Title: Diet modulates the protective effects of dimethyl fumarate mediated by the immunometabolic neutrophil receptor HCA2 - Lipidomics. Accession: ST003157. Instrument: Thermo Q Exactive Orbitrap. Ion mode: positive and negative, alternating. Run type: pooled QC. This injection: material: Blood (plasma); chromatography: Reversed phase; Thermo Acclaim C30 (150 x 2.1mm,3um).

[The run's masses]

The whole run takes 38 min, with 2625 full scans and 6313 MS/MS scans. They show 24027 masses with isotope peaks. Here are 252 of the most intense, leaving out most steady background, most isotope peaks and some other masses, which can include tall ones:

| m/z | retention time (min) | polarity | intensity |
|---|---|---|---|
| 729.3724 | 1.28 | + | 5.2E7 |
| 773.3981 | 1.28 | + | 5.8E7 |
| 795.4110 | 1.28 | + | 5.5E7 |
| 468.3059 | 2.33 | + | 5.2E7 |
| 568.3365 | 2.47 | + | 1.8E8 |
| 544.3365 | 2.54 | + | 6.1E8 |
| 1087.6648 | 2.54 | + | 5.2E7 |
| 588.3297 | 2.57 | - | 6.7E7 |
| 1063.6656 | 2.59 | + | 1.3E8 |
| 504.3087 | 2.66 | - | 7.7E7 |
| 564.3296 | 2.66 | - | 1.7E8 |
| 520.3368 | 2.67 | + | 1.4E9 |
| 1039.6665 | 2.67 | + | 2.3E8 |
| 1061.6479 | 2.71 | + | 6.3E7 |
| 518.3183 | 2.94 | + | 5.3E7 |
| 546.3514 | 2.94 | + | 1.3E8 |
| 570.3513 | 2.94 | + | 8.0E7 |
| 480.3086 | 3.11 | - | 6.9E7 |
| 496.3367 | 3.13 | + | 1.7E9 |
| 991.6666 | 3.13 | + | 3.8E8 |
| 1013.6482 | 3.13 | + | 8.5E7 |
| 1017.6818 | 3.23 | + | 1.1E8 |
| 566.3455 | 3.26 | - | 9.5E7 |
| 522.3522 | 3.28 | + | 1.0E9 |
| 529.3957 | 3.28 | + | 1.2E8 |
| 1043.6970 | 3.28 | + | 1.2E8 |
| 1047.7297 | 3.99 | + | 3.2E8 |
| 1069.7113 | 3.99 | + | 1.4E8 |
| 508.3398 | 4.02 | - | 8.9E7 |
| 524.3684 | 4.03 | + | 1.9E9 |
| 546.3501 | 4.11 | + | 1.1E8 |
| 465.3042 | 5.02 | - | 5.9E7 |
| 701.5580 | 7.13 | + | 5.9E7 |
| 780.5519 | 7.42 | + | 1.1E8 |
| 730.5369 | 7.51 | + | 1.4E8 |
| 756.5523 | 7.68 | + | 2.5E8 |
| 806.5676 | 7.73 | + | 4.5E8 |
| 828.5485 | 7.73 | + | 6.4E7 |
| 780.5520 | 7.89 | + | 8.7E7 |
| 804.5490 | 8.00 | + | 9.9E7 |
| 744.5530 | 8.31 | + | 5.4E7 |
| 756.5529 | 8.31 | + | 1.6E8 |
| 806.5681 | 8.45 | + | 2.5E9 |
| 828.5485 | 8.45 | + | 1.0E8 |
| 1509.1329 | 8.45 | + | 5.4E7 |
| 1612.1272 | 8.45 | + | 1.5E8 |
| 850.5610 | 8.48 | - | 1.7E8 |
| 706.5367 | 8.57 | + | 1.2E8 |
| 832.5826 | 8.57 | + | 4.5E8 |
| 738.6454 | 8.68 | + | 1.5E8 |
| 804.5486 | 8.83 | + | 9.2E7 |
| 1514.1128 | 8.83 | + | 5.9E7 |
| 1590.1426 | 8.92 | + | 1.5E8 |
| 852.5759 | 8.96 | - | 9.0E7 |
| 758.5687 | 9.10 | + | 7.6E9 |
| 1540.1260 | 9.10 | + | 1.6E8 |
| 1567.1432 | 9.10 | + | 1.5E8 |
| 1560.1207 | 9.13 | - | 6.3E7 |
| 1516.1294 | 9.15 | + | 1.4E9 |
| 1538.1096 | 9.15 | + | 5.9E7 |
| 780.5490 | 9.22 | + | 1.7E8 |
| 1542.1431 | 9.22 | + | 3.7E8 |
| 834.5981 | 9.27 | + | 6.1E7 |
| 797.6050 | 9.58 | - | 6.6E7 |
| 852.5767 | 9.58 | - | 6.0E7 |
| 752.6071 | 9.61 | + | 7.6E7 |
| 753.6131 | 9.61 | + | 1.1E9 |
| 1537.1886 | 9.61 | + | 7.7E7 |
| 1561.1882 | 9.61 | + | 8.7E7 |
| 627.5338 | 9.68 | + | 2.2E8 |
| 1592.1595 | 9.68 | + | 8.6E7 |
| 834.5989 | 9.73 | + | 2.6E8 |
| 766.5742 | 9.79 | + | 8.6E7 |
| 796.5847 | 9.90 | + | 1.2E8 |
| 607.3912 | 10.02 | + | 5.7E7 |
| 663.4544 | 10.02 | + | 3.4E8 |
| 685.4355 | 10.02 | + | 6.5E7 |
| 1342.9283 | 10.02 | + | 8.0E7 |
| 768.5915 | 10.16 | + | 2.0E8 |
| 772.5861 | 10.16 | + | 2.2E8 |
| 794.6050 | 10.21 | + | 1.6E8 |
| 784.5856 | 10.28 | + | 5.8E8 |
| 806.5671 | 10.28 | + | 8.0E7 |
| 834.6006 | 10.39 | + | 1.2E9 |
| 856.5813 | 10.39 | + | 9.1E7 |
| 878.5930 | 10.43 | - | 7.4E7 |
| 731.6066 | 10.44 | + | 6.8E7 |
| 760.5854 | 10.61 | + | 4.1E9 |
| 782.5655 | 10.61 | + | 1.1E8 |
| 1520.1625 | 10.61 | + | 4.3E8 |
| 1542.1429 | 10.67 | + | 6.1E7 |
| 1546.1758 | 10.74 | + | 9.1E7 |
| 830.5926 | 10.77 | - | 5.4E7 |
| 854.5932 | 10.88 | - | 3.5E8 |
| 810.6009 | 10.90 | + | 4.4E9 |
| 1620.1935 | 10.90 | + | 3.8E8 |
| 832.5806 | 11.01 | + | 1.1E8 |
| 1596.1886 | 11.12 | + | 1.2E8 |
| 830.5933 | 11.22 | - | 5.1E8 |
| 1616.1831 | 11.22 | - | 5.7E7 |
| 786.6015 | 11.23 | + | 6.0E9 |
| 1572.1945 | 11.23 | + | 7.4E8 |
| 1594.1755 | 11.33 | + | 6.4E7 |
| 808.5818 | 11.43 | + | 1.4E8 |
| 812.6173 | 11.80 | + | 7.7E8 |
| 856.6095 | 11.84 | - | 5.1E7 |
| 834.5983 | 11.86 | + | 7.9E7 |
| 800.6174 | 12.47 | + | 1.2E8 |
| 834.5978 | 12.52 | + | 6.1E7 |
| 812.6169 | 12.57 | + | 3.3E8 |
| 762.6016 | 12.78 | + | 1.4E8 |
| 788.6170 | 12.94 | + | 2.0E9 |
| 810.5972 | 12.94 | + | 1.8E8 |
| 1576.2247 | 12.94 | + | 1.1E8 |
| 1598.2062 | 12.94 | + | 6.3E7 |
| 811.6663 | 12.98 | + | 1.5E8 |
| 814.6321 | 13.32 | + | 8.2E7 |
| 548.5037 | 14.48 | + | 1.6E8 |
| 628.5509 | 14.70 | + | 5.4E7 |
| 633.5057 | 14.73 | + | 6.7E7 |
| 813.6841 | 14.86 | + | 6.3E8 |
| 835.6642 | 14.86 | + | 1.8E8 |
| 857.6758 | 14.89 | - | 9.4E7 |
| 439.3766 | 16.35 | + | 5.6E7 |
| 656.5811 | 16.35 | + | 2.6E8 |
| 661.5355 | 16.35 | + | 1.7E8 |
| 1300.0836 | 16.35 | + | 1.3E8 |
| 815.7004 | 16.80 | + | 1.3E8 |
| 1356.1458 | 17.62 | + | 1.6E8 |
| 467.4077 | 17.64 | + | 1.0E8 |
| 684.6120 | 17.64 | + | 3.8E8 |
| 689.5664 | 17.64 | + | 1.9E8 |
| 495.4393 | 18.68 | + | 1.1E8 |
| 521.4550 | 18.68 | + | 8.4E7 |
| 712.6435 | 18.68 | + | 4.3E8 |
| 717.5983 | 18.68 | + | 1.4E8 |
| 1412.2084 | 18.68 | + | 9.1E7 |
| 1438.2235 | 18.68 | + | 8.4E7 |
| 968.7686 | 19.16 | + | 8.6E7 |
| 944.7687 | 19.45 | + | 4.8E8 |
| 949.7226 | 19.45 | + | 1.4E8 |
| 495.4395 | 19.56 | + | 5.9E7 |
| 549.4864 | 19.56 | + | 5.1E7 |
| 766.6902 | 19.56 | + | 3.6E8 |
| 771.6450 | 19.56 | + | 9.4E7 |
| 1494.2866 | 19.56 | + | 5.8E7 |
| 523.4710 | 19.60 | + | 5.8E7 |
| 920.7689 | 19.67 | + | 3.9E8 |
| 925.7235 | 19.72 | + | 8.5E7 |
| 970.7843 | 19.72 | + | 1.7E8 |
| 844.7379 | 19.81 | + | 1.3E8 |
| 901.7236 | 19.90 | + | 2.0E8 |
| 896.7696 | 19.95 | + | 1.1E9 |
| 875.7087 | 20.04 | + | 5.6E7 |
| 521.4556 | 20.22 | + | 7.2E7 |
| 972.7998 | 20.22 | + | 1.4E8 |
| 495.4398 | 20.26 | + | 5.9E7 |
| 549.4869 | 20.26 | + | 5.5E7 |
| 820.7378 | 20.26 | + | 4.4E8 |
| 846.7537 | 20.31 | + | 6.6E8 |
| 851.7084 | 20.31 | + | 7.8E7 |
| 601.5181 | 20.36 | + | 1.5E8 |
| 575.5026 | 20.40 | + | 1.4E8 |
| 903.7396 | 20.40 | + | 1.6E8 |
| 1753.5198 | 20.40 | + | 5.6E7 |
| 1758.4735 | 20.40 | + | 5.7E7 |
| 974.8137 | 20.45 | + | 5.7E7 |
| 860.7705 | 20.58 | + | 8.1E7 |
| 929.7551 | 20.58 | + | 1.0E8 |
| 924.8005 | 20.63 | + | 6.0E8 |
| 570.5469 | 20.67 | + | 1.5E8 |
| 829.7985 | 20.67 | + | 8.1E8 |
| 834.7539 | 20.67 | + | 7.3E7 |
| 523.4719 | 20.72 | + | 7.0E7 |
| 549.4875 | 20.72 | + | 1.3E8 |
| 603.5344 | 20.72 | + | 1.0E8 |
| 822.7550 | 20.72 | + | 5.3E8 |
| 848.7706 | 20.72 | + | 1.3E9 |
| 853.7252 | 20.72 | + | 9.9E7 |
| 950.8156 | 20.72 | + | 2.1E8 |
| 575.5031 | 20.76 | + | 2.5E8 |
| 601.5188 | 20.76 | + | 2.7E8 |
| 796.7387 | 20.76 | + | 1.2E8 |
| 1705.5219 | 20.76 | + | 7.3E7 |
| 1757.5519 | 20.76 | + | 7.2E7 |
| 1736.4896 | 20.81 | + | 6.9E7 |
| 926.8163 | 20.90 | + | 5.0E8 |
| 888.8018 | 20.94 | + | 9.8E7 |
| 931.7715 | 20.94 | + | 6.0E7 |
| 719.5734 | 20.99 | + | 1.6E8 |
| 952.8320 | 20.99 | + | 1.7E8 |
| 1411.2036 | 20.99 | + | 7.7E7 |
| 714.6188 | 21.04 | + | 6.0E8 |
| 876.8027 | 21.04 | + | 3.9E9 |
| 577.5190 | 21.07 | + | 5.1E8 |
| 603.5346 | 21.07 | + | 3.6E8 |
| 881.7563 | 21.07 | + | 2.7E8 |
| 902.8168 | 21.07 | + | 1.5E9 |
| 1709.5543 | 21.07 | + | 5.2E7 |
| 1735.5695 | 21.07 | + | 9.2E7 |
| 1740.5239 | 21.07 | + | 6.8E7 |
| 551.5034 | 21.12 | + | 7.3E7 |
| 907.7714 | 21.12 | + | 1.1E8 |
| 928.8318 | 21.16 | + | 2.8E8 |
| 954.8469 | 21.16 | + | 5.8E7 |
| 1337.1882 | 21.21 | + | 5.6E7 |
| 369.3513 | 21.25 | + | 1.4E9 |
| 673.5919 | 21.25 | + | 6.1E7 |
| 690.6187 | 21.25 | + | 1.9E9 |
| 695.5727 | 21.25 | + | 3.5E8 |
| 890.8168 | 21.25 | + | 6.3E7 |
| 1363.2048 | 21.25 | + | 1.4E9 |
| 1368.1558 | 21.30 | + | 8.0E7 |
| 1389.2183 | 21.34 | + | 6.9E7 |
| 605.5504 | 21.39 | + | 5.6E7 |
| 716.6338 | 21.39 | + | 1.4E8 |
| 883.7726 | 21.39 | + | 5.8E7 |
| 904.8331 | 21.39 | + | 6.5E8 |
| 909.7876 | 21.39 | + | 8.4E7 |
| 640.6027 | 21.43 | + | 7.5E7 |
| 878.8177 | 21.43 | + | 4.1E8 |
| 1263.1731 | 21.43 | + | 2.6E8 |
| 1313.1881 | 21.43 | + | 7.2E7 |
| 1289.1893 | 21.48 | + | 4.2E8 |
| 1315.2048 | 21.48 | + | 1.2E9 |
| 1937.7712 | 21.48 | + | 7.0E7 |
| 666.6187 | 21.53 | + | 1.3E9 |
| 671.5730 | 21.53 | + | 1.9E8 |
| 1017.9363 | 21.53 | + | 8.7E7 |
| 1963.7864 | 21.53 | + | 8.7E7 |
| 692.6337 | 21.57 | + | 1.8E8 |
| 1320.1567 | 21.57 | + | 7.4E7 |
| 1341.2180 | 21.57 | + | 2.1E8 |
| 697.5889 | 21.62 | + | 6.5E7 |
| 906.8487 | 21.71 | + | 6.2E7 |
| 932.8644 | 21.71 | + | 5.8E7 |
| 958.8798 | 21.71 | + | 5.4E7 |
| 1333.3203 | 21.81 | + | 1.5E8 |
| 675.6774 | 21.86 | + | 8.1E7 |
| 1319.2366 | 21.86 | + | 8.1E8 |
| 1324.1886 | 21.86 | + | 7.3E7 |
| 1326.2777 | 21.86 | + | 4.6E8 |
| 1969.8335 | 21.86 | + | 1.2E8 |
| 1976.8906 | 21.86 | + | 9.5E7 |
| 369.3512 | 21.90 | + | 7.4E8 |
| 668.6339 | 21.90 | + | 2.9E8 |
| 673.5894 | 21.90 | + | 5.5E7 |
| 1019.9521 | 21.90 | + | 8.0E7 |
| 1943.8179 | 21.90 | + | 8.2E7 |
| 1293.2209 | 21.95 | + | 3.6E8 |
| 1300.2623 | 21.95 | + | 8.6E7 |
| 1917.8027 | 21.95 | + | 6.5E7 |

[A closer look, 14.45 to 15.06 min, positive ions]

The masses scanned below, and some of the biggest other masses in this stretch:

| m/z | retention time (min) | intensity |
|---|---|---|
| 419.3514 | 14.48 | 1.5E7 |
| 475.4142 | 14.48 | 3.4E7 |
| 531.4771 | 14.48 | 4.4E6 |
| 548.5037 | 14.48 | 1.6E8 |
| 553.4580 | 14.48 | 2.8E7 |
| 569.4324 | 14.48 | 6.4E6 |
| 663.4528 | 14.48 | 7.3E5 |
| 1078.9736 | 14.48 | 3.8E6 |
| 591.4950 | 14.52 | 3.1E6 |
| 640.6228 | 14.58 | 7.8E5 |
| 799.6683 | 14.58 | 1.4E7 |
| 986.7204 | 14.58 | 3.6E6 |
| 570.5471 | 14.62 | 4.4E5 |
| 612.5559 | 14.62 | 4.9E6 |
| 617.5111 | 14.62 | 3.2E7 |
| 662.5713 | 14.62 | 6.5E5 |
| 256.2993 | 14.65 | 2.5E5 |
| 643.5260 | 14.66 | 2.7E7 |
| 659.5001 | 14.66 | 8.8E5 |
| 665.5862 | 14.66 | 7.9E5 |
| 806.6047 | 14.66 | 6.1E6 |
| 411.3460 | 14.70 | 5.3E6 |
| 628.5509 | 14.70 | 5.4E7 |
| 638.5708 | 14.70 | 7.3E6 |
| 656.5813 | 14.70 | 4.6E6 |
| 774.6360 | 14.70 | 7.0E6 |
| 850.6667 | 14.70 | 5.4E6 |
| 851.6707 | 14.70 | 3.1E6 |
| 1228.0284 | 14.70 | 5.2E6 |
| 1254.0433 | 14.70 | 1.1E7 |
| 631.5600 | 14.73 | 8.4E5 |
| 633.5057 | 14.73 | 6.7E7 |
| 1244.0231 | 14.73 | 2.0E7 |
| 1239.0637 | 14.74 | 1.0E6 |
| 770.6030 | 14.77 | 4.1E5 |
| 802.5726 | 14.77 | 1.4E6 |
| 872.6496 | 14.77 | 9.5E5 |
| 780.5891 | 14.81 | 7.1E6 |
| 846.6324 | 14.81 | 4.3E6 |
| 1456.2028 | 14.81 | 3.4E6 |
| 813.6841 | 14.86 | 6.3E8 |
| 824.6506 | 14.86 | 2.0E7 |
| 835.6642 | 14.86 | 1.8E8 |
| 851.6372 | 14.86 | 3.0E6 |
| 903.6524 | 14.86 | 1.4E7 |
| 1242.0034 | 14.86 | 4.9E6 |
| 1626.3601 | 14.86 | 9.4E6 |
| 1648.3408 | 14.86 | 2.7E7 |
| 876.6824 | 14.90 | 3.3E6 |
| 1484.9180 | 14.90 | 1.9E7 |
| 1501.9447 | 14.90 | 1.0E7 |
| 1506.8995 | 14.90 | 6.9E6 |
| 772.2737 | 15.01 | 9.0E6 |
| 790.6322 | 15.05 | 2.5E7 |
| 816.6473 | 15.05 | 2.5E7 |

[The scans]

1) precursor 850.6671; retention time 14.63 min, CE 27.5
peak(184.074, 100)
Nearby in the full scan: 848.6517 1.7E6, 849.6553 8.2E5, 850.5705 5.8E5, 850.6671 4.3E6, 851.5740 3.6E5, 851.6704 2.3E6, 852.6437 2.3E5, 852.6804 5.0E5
ether phosphatidylcholine; PC O-42:5; C50H92NO7P; [M+H]+.
Assigned peaks: 184.074 = C5H15NO4P+

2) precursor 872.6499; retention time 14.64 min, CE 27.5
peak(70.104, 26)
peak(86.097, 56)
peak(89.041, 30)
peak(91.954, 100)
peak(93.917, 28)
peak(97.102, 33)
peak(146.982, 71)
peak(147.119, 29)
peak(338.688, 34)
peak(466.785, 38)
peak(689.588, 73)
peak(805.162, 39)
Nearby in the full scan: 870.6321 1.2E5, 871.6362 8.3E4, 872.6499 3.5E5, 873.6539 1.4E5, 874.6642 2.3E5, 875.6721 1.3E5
Elutes with scan 1, and together they fit one molecule, C50H92NO7P, as [M+H]+ there and [M+Na]+ here. So this ion is probably C50H92NNaO7P+.

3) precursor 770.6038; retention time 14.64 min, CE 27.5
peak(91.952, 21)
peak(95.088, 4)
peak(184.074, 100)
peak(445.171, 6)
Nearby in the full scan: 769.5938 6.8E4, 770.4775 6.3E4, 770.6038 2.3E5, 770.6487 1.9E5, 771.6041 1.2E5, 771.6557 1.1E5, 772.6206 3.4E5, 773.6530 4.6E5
Likely formula C44H84NO7P ([M+H]+, ion C44H85NO7P+). (p = 0.82) Likely class: Glycerophospholipids. The spectrum may be mixed.
Assigned peaks: 184.074 = C5H15NO4P+

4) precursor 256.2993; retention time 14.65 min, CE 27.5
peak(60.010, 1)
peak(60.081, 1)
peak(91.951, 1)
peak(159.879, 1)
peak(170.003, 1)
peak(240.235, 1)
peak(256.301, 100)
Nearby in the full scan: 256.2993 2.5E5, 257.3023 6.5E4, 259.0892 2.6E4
Best ion formula, uncertain: C17H38N+.

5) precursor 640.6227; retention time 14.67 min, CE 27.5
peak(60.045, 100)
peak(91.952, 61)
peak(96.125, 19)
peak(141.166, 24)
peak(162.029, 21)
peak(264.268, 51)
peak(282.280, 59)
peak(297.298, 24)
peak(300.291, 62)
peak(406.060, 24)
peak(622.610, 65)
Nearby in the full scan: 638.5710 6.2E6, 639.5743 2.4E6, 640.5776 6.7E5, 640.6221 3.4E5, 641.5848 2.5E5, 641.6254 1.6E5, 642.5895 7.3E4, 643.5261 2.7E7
Likely formula C40H81NO4 ([M+H]+, ion C40H82NO4+). A better scan would help confirm this. (p = 0.93) The spectrum may be mixed.
Assigned peaks: 60.045 = C2H6NO+; 264.268 = C18H34N+; 282.280 = C18H36NO+; 300.291 = C18H38NO2+

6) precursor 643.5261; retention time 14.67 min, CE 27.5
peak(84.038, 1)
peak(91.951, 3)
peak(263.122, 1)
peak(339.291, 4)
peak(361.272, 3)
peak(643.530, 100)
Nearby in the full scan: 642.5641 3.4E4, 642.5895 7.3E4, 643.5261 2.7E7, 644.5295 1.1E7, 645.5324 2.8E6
Best ion formula, uncertain: C39H72NaO5+. (p = 0.73). Likely class: Glycerolipids.
Assigned peaks: 339.291 = C21H39O3+; 361.272 = C21H38NaO3+; 643.530 = C39H72NaO5+ precursor

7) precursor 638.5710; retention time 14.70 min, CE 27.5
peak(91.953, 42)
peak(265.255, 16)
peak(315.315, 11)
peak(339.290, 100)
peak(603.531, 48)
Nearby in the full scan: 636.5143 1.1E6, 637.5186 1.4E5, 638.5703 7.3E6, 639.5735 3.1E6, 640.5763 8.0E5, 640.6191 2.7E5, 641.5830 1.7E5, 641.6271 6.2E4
Appears at about the same time as scan 6, and the two masses fit one molecule, C39H72O5, as [M+Na]+ there and [M+NH4]+ here. The fragments point to diacylglycerol: DG 18:1_18:1, C39H72O5, [M+NH4]+. Double-bond positions are not determined.
Assigned peaks: 265.255 = C18H33O+; 339.290 = C21H39O3+

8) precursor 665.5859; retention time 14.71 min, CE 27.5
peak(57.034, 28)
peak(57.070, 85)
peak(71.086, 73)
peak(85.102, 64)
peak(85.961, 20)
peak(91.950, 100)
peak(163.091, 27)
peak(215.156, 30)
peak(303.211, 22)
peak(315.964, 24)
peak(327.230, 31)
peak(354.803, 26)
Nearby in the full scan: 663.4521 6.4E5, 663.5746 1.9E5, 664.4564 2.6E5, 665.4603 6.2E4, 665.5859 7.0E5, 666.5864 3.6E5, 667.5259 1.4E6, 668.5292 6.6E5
Fragments with one fitting formula: 85.102 C6H13+, 71.086 C5H11+, 57.070 C4H9+, 57.034 C3H5O+.

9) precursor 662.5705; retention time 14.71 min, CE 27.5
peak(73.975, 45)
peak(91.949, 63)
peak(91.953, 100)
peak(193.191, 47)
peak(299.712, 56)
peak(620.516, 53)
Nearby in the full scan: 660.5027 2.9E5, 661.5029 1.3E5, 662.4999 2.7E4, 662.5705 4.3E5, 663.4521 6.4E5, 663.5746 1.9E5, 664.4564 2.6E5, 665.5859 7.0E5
Likely inorganic or metal-containing ion. (p = 0.65)

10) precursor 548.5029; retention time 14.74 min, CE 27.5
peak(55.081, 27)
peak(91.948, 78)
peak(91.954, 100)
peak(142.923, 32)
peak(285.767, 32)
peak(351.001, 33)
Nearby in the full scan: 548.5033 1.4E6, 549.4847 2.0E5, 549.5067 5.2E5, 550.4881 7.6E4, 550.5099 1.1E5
Likely inorganic or metal-containing ion. (p = 0.65)

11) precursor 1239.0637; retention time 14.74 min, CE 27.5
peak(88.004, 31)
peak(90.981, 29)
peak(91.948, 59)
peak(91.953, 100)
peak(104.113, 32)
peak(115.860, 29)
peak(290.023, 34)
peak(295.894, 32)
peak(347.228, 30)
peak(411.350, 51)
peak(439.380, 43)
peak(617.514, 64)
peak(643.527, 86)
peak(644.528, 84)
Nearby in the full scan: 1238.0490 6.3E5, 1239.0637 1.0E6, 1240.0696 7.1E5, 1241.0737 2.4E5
Ion formula C74H144NO12+; adduct and structure open. This ion alone may not settle the call. Much of the strong signal is not assigned to this ion.

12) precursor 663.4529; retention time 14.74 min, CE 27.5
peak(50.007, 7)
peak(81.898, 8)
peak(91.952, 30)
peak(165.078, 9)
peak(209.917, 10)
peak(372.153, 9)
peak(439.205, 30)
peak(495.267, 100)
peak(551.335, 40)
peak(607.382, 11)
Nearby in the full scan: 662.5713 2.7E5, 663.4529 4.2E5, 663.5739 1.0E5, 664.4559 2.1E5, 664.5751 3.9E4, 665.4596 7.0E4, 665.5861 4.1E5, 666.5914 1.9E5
Tentatively Tris(2,4-di-tert-butylphenyl)phosphate, CC(C)(C)c1ccc(OP(=O)(Oc2ccc(C(C)(C)C)cc2C(C)(C)C)Oc2ccc(C(C)(C)C)cc2C(C)(C)C)c(C(C)(C)C)c1 (C42H63O4P, [M+H]+). A better scan would help confirm this. (p = 0.64).
Structure candidates for C42H63O4P [M+H]+, most likely first: Tris(2,4-di-tert-butylphenyl)phosphate, CC(C)(C)c1ccc(OP(=O)(Oc2ccc(C(C)(C)C)cc2C(C)(C)C)Oc2ccc(C(C)(C)C)cc2C(C)(C)C)c(C(C)(C)C)c1, p=0.64; tris(3,5-ditert-butylphenyl) phosphate, CC(C)(C)c1cc(OP(=O)(Oc2cc(C(C)(C)C)cc(C(C)(C)C)c2)Oc2cc(C(C)(C)C)cc(C(C)(C)C)c2)cc(C(C)(C)C)c1, p=0.06; none of these, p=0.30
Assigned peaks: 439.205 = C26H32O4P+; 495.267 = C30H40O4P+

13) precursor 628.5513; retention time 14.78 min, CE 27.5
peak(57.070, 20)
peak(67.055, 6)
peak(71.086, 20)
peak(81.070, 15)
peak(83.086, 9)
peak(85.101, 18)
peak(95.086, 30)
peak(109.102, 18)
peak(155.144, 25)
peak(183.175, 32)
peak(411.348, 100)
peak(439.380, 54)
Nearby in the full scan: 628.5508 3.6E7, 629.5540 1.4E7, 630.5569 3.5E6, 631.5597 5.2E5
Level 3: TG 34:0 | C37H70O6 | [M+NH4]+.
Assigned peaks: 57.070 = C4H9+; 67.055 = C5H7+; 71.086 = C5H11+; 81.070 = C6H9+; 83.086 = C6H11+; 85.101 = C6H13+; 95.086 = C7H11+; 109.102 = C8H13+; 155.144 = C10H19O+; 183.175 = C12H23O+; 411.348 = C25H47O4+; 439.380 = C27H51O4+

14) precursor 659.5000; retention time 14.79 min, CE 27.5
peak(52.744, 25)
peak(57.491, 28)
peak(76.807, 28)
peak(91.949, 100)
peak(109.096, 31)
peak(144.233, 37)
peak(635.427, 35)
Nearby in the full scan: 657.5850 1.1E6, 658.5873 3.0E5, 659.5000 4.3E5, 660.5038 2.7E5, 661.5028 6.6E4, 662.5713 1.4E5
Appears at about the same time as scan 7, and together they fit one molecule, C39H72O5, as [M+NH4]+ there and [M+K]+ here. So this ion is probably C39H72KO5+.

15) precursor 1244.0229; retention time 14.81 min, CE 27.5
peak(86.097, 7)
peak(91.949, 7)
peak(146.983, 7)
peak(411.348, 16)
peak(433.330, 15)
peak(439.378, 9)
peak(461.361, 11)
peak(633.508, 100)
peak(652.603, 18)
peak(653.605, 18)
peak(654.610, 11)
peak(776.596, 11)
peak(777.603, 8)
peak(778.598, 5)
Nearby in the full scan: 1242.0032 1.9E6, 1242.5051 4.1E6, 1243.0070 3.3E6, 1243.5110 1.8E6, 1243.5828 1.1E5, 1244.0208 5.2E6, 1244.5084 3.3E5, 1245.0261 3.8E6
Elutes with scan 13, and together they fit one molecule, C37H70O6, as [M+NH4]+ there and [2M+Na]+ here. The ion is then C74H140NaO12+.

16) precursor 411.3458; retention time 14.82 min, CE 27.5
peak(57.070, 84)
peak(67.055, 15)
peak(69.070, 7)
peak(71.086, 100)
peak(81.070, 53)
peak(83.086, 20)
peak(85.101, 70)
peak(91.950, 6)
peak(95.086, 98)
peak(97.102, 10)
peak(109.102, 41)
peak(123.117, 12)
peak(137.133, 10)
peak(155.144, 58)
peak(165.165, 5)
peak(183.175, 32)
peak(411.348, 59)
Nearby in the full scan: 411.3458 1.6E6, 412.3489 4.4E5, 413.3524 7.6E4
Best ion formula, uncertain: C25H47O4+.
Assigned peaks: 57.070 = C4H9+; 67.055 = C5H7+; 69.070 = C5H9+; 71.086 = C5H11+; 81.070 = C6H9+; 83.086 = C6H11+; 85.101 = C6H13+; 95.086 = C7H11+; 97.102 = C7H13+; 109.102 = C8H13+; 123.117 = C9H15+; 137.133 = C10H17+; 155.144 = C10H19O+; 165.165 = C12H21+; 183.175 = C12H23O+; 411.348 = C25H47O4+ precursor

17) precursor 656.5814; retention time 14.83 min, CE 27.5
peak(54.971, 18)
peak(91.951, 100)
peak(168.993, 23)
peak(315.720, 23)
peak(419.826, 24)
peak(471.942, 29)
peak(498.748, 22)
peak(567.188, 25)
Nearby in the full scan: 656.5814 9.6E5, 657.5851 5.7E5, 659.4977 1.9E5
Likely inorganic or metal-containing ion. (p = 0.65)

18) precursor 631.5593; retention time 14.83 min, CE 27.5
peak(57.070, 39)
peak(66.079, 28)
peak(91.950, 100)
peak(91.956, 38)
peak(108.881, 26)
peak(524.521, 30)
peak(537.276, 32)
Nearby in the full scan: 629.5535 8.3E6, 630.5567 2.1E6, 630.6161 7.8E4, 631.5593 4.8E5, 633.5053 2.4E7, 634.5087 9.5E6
Likely inorganic or metal-containing ion. (p = 0.65)

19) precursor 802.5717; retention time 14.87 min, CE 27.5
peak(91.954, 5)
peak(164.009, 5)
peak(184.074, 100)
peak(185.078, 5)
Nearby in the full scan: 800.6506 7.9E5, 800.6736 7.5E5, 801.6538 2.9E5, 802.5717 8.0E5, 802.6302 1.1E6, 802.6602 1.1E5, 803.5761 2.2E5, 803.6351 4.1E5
Best ion formula, uncertain: C45H82NNaO7P+. This ion alone may not settle the call. (p = 0.84) The spectrum may be mixed.
Assigned peaks: 164.009 = C2H8NNaO4P+

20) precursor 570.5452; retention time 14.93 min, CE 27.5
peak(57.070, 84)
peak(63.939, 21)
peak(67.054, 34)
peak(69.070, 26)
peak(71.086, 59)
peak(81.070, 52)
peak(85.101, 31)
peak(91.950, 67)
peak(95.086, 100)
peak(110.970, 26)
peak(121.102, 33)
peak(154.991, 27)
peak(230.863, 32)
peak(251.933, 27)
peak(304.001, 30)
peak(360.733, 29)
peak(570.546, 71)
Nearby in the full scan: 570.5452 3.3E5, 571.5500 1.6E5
Fragments with one fitting formula: 121.102 C9H13+, 95.086 C7H11+, 85.101 C6H13+, 81.070 C6H9+, 71.086 C5H11+, 69.070 C5H9+, 67.054 C5H7+, 57.070 C4H9+.

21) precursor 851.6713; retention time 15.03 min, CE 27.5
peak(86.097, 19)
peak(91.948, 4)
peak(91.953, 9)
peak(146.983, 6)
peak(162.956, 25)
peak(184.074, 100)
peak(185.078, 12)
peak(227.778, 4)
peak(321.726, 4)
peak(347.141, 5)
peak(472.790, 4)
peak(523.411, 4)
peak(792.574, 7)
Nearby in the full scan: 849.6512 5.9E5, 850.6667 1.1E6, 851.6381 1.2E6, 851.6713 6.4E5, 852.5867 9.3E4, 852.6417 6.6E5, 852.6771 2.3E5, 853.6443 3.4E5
Probably PC O-42:5, C50H92NO7P, as [M+H]+. The selected precursor is its M+1 isotope peak. (p = 0.83) The spectrum may be mixed.

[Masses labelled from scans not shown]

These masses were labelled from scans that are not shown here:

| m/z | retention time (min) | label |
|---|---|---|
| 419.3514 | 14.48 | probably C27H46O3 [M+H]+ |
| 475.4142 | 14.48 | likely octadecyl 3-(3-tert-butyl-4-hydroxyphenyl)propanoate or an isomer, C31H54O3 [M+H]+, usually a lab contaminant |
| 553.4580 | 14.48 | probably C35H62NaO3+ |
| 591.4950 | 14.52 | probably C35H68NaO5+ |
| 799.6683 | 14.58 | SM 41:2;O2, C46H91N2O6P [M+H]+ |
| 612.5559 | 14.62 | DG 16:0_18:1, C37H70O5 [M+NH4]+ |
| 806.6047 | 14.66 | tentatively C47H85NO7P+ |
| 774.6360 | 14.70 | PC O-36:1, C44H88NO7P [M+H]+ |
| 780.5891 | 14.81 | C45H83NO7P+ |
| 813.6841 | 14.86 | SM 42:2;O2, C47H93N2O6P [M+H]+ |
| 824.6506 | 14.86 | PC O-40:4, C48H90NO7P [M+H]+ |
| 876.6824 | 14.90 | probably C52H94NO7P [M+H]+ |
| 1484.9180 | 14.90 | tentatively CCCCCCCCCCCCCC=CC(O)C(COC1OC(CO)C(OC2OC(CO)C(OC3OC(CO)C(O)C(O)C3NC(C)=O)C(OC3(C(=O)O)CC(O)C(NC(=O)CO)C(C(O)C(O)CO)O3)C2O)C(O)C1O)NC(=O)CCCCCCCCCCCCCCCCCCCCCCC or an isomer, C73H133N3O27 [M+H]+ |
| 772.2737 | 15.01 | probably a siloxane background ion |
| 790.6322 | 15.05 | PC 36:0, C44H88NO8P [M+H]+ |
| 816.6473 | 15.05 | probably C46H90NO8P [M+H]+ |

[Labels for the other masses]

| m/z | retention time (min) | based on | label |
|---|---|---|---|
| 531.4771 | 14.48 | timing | probably [M+H]+ of the molecule that gives 553.4580 (C35H62O3) |
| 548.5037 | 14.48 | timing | probably [M+NH4]+ of the molecule that gives 553.4580 (C35H62O3) |
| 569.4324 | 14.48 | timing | probably [M+K]+ of the molecule that gives 553.4580 (C35H62O3) |
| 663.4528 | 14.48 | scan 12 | tentatively Tris(2,4-di-tert-butylphenyl)phosphate, C42H63O4P [M+H]+, usually a lab contaminant |
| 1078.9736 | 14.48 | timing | probably [2M+NH4]+ of the molecule that gives 553.4580 (C35H62O3) |
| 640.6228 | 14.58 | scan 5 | probably C40H81NO4 [M+H]+ (the spectrum may be mixed) |
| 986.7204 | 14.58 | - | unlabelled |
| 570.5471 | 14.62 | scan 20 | unlabelled |
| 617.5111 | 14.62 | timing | probably [M+Na]+ of the molecule that gives 612.5559 (DG 16:0_18:1) |
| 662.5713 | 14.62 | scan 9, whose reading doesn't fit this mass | unlabelled |
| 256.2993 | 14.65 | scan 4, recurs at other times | tentatively C17H38N+ (perhaps background, or a peak's tail) |
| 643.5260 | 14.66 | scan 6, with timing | probably [M+Na]+ of the molecule that gives 638.5708 (DG 18:1_18:1) |
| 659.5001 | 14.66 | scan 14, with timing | probably [M+K]+ of the molecule that gives 638.5708 (DG 18:1_18:1) |
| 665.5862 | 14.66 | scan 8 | unlabelled |
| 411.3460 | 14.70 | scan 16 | tentatively C25H47O4+ |
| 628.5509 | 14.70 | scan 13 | TG 34:0, C37H70O6 [M+NH4]+ |
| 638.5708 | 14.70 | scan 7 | DG 18:1_18:1, C39H72O5 [M+NH4]+ |
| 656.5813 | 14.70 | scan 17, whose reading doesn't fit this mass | unlabelled |
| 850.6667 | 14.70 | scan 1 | PC O-42:5, C50H92NO7P [M+H]+ |
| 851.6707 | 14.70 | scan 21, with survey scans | probably an isotope peak of 850.6667 |
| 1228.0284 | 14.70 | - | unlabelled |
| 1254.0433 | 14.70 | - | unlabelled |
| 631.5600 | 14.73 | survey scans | probably an isotope peak of 628.5509 |
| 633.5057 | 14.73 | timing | probably [M+Na]+ of the molecule that gives 628.5509 (TG 34:0) |
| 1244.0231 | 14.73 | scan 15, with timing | probably [2M+Na]+ of the molecule that gives 628.5509 (TG 34:0) |
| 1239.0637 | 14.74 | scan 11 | probably C74H144NO12+ (the spectrum may be mixed) |
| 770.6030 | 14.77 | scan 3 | probably C44H84NO7P [M+H]+ (the spectrum may be mixed) |
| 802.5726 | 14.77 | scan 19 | tentatively C45H82NNaO7P+ (the spectrum may be mixed) |
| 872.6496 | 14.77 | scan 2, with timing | probably [M+Na]+ of the molecule that gives 850.6667 (PC O-42:5) |
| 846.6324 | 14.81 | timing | probably [M+Na]+ of the molecule that gives 824.6506 (PC O-40:4) |
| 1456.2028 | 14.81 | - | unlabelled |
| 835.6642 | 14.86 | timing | probably [M+Na]+ of the molecule that gives 813.6841 (SM 42:2;O2) |
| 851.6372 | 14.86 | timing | probably [M+K]+ of the molecule that gives 813.6841 (SM 42:2;O2) |
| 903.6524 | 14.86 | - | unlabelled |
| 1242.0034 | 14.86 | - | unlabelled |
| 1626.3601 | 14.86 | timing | probably [2M+H]+ of the molecule that gives 813.6841 (SM 42:2;O2) |
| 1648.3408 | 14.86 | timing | probably [2M+Na]+ of the molecule that gives 813.6841 (SM 42:2;O2) |
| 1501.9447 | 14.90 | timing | probably [M+NH4]+ of the molecule that gives 1484.9180 (C73H133N3O27) |
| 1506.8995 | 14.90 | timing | probably [M+Na]+ of the molecule that gives 1484.9180 (C73H133N3O27) |

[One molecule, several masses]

- At 14.48 min, 5 masses probably come from one molecule, C35H62O3: 553.4580 [M+Na]+, 531.4771 [M+H]+, 548.5037 [M+NH4]+, 569.4324 [M+K]+ and 1078.9736 [2M+NH4]+.
- At 14.62 min, 2 masses probably come from one molecule, DG 16:0_18:1 (C37H70O5): 612.5559 [M+NH4]+ and 617.5111 [M+Na]+.
- At 14.70 min, 3 masses probably come from one molecule, TG 34:0 (C37H70O6): 628.5509 [M+NH4]+, 633.5057 [M+Na]+ and 1244.0231 [2M+Na]+.
- At 14.70 min, 3 masses probably come from one molecule, DG 18:1_18:1 (C39H72O5): 638.5708 [M+NH4]+, 643.5260 [M+Na]+ and 659.5001 [M+K]+.
- At 14.70 min, 2 masses probably come from one molecule, PC O-42:5 (C50H92NO7P): 850.6667 [M+H]+ and 872.6496 [M+Na]+.
- At 14.86 min, 5 masses probably come from one molecule, SM 42:2;O2 (C47H93N2O6P): 813.6841 [M+H]+, 835.6642 [M+Na]+, 851.6372 [M+K]+, 1626.3601 [2M+H]+ and 1648.3408 [2M+Na]+.
- At 14.86 min, 2 masses probably come from one molecule, PC O-40:4 (C48H90NO7P): 824.6506 [M+H]+ and 846.6324 [M+Na]+.
- At 14.90 min, 3 masses probably come from one molecule, tentatively CCCCCCCCCCCCCC=CC(O)C(COC1OC(CO)C(OC2OC(CO)C(OC3OC(CO)C(O)C(O)C3NC(C)=O)C(OC3(C(=O)O)CC(O)C(NC(=O)CO)C(C(O)C(O)CO)O3)C2O)C(O)C1O)NC(=O)CCCCCCCCCCCCCCCCCCCCCCC or an isomer (C73H133N3O27): 1484.9180 [M+H]+, 1506.8995 [M+Na]+ and 1501.9447 [M+NH4]+.